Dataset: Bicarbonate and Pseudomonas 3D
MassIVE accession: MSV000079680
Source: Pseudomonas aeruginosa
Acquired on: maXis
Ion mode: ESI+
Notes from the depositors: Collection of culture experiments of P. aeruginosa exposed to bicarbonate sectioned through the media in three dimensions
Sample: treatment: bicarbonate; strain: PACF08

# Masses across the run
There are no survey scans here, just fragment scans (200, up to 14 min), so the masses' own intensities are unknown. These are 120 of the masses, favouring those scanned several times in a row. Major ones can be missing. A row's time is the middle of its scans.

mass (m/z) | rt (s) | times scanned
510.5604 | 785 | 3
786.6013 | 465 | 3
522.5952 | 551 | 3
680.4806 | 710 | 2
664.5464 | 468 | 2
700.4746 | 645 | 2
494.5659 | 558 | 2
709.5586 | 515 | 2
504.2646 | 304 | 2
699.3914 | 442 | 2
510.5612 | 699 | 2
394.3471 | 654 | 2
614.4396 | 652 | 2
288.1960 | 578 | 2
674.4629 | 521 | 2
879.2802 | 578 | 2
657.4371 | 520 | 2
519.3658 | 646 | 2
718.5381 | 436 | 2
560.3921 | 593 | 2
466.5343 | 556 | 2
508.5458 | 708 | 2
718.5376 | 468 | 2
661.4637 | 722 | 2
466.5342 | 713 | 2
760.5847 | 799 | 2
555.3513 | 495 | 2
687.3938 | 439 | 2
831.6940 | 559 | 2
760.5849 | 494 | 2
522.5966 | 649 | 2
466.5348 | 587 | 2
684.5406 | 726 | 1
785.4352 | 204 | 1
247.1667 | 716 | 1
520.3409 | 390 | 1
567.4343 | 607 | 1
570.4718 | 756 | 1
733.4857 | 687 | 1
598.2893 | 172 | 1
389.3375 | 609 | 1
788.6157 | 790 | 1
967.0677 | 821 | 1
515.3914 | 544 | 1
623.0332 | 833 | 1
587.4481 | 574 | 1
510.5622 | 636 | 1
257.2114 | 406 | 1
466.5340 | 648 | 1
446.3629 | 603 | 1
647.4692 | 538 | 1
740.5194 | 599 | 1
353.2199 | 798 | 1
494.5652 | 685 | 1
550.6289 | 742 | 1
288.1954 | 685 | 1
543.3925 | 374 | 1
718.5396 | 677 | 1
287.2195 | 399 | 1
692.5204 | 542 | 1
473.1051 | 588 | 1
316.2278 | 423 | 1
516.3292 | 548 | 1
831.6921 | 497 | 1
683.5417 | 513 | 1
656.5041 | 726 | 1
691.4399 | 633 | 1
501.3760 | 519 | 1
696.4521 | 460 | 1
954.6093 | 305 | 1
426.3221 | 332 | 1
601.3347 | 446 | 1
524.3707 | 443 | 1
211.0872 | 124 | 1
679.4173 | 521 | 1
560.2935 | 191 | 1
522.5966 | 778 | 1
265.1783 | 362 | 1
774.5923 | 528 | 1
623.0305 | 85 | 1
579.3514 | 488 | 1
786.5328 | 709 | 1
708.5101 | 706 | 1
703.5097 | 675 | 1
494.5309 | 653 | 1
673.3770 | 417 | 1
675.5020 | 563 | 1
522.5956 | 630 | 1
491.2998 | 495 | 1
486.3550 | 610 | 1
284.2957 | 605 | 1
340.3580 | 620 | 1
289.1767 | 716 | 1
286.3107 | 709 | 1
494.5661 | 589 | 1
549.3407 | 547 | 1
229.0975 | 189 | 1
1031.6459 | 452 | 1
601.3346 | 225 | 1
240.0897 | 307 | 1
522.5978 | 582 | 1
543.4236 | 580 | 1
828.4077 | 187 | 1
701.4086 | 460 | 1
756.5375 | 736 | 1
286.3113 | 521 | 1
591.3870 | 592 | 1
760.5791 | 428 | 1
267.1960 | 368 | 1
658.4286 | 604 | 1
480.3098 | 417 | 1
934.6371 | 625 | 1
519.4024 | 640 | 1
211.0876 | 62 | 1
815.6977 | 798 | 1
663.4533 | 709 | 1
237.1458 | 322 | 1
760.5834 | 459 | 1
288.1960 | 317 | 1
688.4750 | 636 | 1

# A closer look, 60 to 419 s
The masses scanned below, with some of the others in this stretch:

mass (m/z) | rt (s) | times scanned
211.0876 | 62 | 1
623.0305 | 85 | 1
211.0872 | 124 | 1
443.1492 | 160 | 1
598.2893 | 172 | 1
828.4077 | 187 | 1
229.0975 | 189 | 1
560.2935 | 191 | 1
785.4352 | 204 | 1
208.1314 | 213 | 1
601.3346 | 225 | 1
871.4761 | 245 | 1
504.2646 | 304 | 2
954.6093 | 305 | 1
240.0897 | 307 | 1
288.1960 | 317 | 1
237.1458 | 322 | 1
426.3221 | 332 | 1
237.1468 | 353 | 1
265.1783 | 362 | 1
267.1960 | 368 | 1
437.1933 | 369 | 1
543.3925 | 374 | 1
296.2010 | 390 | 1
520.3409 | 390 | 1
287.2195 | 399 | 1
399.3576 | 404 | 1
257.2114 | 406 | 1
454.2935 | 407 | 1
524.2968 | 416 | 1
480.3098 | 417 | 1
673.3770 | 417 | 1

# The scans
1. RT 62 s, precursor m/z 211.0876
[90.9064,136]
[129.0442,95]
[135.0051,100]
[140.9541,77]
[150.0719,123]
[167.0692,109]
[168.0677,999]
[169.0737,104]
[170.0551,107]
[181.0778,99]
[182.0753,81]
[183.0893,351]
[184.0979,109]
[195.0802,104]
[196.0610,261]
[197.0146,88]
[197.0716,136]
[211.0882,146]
C13H11N2O+; most likely C13H10N2O as [M+H]+. No structure assigned.

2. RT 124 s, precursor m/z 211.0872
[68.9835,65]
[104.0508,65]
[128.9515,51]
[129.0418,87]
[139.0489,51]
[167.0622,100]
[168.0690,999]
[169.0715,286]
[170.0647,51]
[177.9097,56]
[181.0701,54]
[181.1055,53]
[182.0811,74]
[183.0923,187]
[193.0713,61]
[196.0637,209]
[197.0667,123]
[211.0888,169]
C13H11N2O+; most likely C13H10N2O as [M+H]+. No structure assigned. This scan alone may not settle the call.
Candidates, with the chance of each:
  C[n+]1c2ccccc2nc2cc(O)ccc21 as [M]+, p=12%
  Pyocyanin, C[n+]1c2ccccc2nc2c([O-])cccc21 as [M+H]+, p=8%
  1-Methoxyphenazine, COc1cccc2nc3ccccc3nc12 as [M+H]+, p=7%
  other, p=73%
Peak assignments:
  168.0690 = C11H8N2+•
  183.0923 = C12H11N2+ (loss of CO)
  196.0637 = C12H8N2O+•

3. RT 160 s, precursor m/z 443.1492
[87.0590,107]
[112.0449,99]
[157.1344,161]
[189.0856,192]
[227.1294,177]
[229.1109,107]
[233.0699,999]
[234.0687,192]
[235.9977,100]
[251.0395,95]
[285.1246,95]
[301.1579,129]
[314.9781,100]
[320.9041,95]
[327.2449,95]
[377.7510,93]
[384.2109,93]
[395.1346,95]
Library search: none. Formula: undetermined. Low-mass fragments fit 157.1344 C8H17N2O+.

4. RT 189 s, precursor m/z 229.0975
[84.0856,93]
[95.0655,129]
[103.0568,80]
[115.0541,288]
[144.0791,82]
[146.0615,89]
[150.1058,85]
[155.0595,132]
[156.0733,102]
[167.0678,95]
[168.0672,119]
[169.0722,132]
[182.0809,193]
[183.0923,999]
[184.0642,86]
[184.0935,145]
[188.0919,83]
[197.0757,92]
C13H13N2O2+; most likely C13H12N2O2 as [M+H]+. No structure assigned.
Peak assignments:
  115.0541 = C9H7+
  155.0595 = C10H7N2+ (loss of C3H6O2)
  168.0672 = C11H8N2+•
  183.0923 = C12H11N2+ (loss of CH2O2)

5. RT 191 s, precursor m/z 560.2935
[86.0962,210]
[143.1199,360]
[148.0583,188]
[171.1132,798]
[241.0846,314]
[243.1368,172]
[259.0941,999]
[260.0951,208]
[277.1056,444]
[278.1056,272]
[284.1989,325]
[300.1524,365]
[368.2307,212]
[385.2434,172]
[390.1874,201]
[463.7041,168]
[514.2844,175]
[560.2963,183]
Best ion formula, uncertain: C24H42N5O10+.
Peak assignments:
  86.0962 = C5H12N+
  171.1132 = C8H15N2O2+
  241.0846 = C15H13O3+
  243.1368 = C16H19O2+
  277.1056 = C15H17O5+
  278.1056 = C17H14N2O2+•
  514.2844 = C23H40N5O8+ (loss of CH2O2)
  560.2963 = precursor

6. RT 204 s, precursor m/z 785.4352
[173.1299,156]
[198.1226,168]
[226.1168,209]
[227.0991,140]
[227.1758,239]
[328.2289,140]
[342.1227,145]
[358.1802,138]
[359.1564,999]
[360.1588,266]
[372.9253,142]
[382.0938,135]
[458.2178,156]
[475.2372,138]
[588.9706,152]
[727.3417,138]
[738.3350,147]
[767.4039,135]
C35H61N8O12+; most likely C35H60N8O12 as [M+H]+. No structure assigned. This scan alone may not settle the call.
Peak assignments:
  198.1226 = C9H16N3O2+
  227.1758 = C12H23N2O2+
  767.4039 = C35H57N7O12+•

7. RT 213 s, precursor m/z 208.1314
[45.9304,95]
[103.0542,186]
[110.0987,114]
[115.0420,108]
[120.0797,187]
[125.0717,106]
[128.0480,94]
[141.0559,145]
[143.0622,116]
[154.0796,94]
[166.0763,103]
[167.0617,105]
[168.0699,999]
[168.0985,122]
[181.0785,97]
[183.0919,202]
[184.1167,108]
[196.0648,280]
Best ion formula, uncertain: C12H18NO2+. This scan alone may not settle the call. Some main peaks are unassigned, so the spectrum may be mixed.

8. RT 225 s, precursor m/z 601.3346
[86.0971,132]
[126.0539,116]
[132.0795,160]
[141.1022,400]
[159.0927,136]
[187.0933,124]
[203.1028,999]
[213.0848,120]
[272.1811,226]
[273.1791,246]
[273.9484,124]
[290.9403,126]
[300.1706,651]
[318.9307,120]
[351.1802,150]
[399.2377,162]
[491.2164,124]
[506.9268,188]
C30H45N6O7+; most likely C30H44N6O7 as [M+H]+. No structure assigned. This scan alone may not settle the call.
Candidates for C30H44N6O7 [M+H]+, with the chance of each:
  CC(C)CC(N)C(=O)NC(Cc1c[nH]c2ccccc12)C(=O)NC(C(=O)N1CCCC1C(=O)NC(CO)C(=O)O)C(C)C (in silico), p=14%
  CCC(C)C(N)C(=O)NC(Cc1c[nH]c2ccccc12)C(=O)NC(C(=O)N1CCCC1C(=O)NC(CO)C(=O)O)C(C)C (in silico), p=4%
  other, p=82%
Peak assignments:
  86.0971 = C5H12N+
  126.0539 = C6H8NO2+
  132.0795 = C9H10N+
  141.1022 = C7H13N2O+
  159.0927 = C10H11N2+
  300.1706 = C17H22N3O2+

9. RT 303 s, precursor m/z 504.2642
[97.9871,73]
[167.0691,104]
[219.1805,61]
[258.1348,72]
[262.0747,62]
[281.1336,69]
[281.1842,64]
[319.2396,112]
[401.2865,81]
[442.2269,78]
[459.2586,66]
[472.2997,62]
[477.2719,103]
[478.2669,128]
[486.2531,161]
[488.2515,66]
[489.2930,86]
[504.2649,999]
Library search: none. Formula: undetermined. Mass differences fit H2O to 486.2531.

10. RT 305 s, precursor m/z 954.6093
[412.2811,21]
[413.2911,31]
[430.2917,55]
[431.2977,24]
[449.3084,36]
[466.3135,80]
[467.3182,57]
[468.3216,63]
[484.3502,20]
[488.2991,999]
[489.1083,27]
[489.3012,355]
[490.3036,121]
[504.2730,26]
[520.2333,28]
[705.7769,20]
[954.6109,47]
The ion is C52H86N2NaO12+. The selected precursor is its M+1 isotope peak.

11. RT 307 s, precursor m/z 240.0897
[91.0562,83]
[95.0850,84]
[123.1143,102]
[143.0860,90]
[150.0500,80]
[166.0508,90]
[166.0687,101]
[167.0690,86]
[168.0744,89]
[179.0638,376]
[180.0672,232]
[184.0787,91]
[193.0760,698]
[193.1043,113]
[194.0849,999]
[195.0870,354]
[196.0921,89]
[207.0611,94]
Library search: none. Formula: undetermined. Mass differences fit CH2O2 to 194.0849, C2H4O2 to 180.0672. Low-mass fragments fit 95.0850 C7H11+.

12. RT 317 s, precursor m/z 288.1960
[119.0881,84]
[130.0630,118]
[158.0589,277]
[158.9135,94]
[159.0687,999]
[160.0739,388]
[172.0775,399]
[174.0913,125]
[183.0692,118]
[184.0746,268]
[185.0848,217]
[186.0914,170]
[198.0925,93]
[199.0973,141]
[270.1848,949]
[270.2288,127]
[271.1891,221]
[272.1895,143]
The ion is C18H26NO2+. This scan alone may not settle the call.
Peak assignments:
  158.0589 = C10H8NO+
  159.0687 = C10H9NO+•
  174.0913 = C11H12NO+
  186.0914 = C12H12NO+
  199.0973 = C13H13NO+•
  270.1848 = C18H24NO+ (loss of H2O)

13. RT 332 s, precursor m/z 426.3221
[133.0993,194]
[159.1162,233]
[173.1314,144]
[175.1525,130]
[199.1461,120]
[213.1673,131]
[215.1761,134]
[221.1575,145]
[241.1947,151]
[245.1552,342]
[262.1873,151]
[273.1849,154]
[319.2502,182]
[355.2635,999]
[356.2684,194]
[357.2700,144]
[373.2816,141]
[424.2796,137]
[M+NH4]+ of C24H40O5; probably cholic acid, CC(CCC(=O)O)C1CCC2C3C(O)CC4CC(O)CCC4(C)C3CC(O)C12C or a near isomer.

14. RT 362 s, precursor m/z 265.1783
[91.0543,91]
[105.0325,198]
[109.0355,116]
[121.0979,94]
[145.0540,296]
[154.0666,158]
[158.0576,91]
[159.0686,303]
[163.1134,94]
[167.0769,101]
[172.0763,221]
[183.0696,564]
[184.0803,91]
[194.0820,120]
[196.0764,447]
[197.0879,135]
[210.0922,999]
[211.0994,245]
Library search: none. Formula: undetermined. Low-mass fragments fit 91.0543 C7H7+.

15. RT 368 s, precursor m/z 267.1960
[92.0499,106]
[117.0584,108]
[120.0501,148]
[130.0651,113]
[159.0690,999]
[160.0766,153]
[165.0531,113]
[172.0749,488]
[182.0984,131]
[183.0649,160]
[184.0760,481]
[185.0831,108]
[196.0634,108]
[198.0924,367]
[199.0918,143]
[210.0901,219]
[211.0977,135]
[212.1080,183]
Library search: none. Formula: undetermined.

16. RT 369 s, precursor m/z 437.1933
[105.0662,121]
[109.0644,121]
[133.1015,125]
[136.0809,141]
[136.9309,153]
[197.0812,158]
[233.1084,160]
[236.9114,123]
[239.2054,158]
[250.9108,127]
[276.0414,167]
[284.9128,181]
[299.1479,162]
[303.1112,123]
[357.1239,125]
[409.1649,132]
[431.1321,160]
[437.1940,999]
Best ion formula, uncertain: C24H30NaO6+. This scan alone may not settle the call.

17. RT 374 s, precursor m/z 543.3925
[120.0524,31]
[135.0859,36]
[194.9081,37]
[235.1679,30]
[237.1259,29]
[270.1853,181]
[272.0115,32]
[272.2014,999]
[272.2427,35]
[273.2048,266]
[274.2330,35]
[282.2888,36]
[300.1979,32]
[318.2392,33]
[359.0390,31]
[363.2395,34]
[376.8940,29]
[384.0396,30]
Best ion formula, uncertain: C36H51N2O2+. This scan alone may not settle the call.
Peak assignments:
  270.1853 = C18H24NO+
  272.2014 = C18H26NO+

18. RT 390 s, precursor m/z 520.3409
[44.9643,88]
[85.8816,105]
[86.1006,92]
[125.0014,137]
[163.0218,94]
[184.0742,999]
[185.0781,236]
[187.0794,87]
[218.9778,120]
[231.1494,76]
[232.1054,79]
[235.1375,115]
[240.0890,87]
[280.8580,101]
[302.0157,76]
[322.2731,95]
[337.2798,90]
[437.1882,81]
A weak lead: LPC 18:2, C26H50NO7P, [M+H]+.
Peak assignments:
  322.2731 = C20H36NO2+

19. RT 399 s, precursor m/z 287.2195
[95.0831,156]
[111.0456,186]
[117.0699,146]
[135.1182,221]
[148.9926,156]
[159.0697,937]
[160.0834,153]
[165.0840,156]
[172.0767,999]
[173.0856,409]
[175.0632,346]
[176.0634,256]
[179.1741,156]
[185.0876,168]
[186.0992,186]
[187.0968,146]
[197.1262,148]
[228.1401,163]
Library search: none. Formula: undetermined.

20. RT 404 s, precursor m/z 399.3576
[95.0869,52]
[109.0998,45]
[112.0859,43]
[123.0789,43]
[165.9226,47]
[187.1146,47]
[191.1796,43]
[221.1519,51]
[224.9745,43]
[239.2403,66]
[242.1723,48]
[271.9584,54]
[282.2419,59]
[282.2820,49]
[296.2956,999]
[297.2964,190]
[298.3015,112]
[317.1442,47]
C23H47N2O3+; most likely C23H46N2O3 as [M+H]+. No structure assigned. Likely class: Carboxylic acids and derivatives.
Candidates for C23H46N2O3 [M+H]+, with the chance of each:
  pendecamaine, CCCCCCCCCCCCCCCC(=O)NCCC[N+](C)(C)CC(=O)[O-], p=50%
  other, p=50%
Peak assignments:
  109.0998 = C8H13+
  191.1796 = C14H23+
  282.2419 = C17H32NO2+
  296.2956 = C19H38NO+

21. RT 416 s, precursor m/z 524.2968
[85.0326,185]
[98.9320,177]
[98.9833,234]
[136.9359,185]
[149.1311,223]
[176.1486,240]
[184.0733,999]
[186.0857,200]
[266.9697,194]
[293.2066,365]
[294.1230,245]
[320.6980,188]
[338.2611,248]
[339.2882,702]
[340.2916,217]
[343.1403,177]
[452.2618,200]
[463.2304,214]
A weak lead: LPS 18:1, C24H46NO9P, [M+H]+. This scan alone may not settle the call.
Peak assignments:
  98.9833 = H4O4P+
  149.1311 = C11H17+
  184.0733 = C5H15NO4P+
  339.2882 = C21H39O3+
  463.2304 = C21H38NO8P+•

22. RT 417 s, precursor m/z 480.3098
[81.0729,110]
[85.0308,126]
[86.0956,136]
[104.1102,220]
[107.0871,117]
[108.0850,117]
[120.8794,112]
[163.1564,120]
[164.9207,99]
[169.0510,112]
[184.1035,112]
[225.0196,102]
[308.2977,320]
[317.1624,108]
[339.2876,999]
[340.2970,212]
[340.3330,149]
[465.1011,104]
Best ion formula, uncertain: C23H47NO7P+.

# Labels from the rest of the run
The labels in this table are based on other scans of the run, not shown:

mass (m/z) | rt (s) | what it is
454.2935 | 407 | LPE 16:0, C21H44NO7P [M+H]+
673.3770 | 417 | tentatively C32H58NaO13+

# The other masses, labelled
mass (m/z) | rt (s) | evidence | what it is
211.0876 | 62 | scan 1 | probably C13H10N2O [M+H]+
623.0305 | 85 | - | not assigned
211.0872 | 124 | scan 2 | probably C13H10N2O [M+H]+
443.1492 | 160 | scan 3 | not assigned
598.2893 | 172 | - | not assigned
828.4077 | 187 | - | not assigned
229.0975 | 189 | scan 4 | probably C13H12N2O2 [M+H]+
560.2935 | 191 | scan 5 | tentatively C24H42N5O10+
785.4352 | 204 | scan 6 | probably C35H60N8O12 [M+H]+
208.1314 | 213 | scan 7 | tentatively C12H18NO2+ (the spectrum may be mixed)
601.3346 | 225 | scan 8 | probably C30H44N6O7 [M+H]+
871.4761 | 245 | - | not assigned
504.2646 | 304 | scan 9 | not assigned
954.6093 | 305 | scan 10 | perhaps an isotope peak of C52H86N2NaO12+
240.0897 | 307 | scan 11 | not assigned
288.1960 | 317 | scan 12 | probably C18H26NO2+
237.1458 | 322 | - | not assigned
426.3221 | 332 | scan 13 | likely cholic acid or an isomer, C24H40O5 [M+NH4]+
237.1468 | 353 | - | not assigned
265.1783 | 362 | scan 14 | not assigned
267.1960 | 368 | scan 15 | not assigned
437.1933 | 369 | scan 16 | tentatively C24H30NaO6+
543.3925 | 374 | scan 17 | tentatively C36H51N2O2+
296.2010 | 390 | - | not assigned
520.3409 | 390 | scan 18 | tentatively LPC 18:2, C26H50NO7P [M+H]+
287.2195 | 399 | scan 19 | not assigned
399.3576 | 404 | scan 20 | probably C23H46N2O3 [M+H]+
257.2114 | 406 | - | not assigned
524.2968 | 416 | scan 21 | tentatively LPS 18:1, C24H46NO9P [M+H]+
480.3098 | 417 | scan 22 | tentatively C23H47NO7P+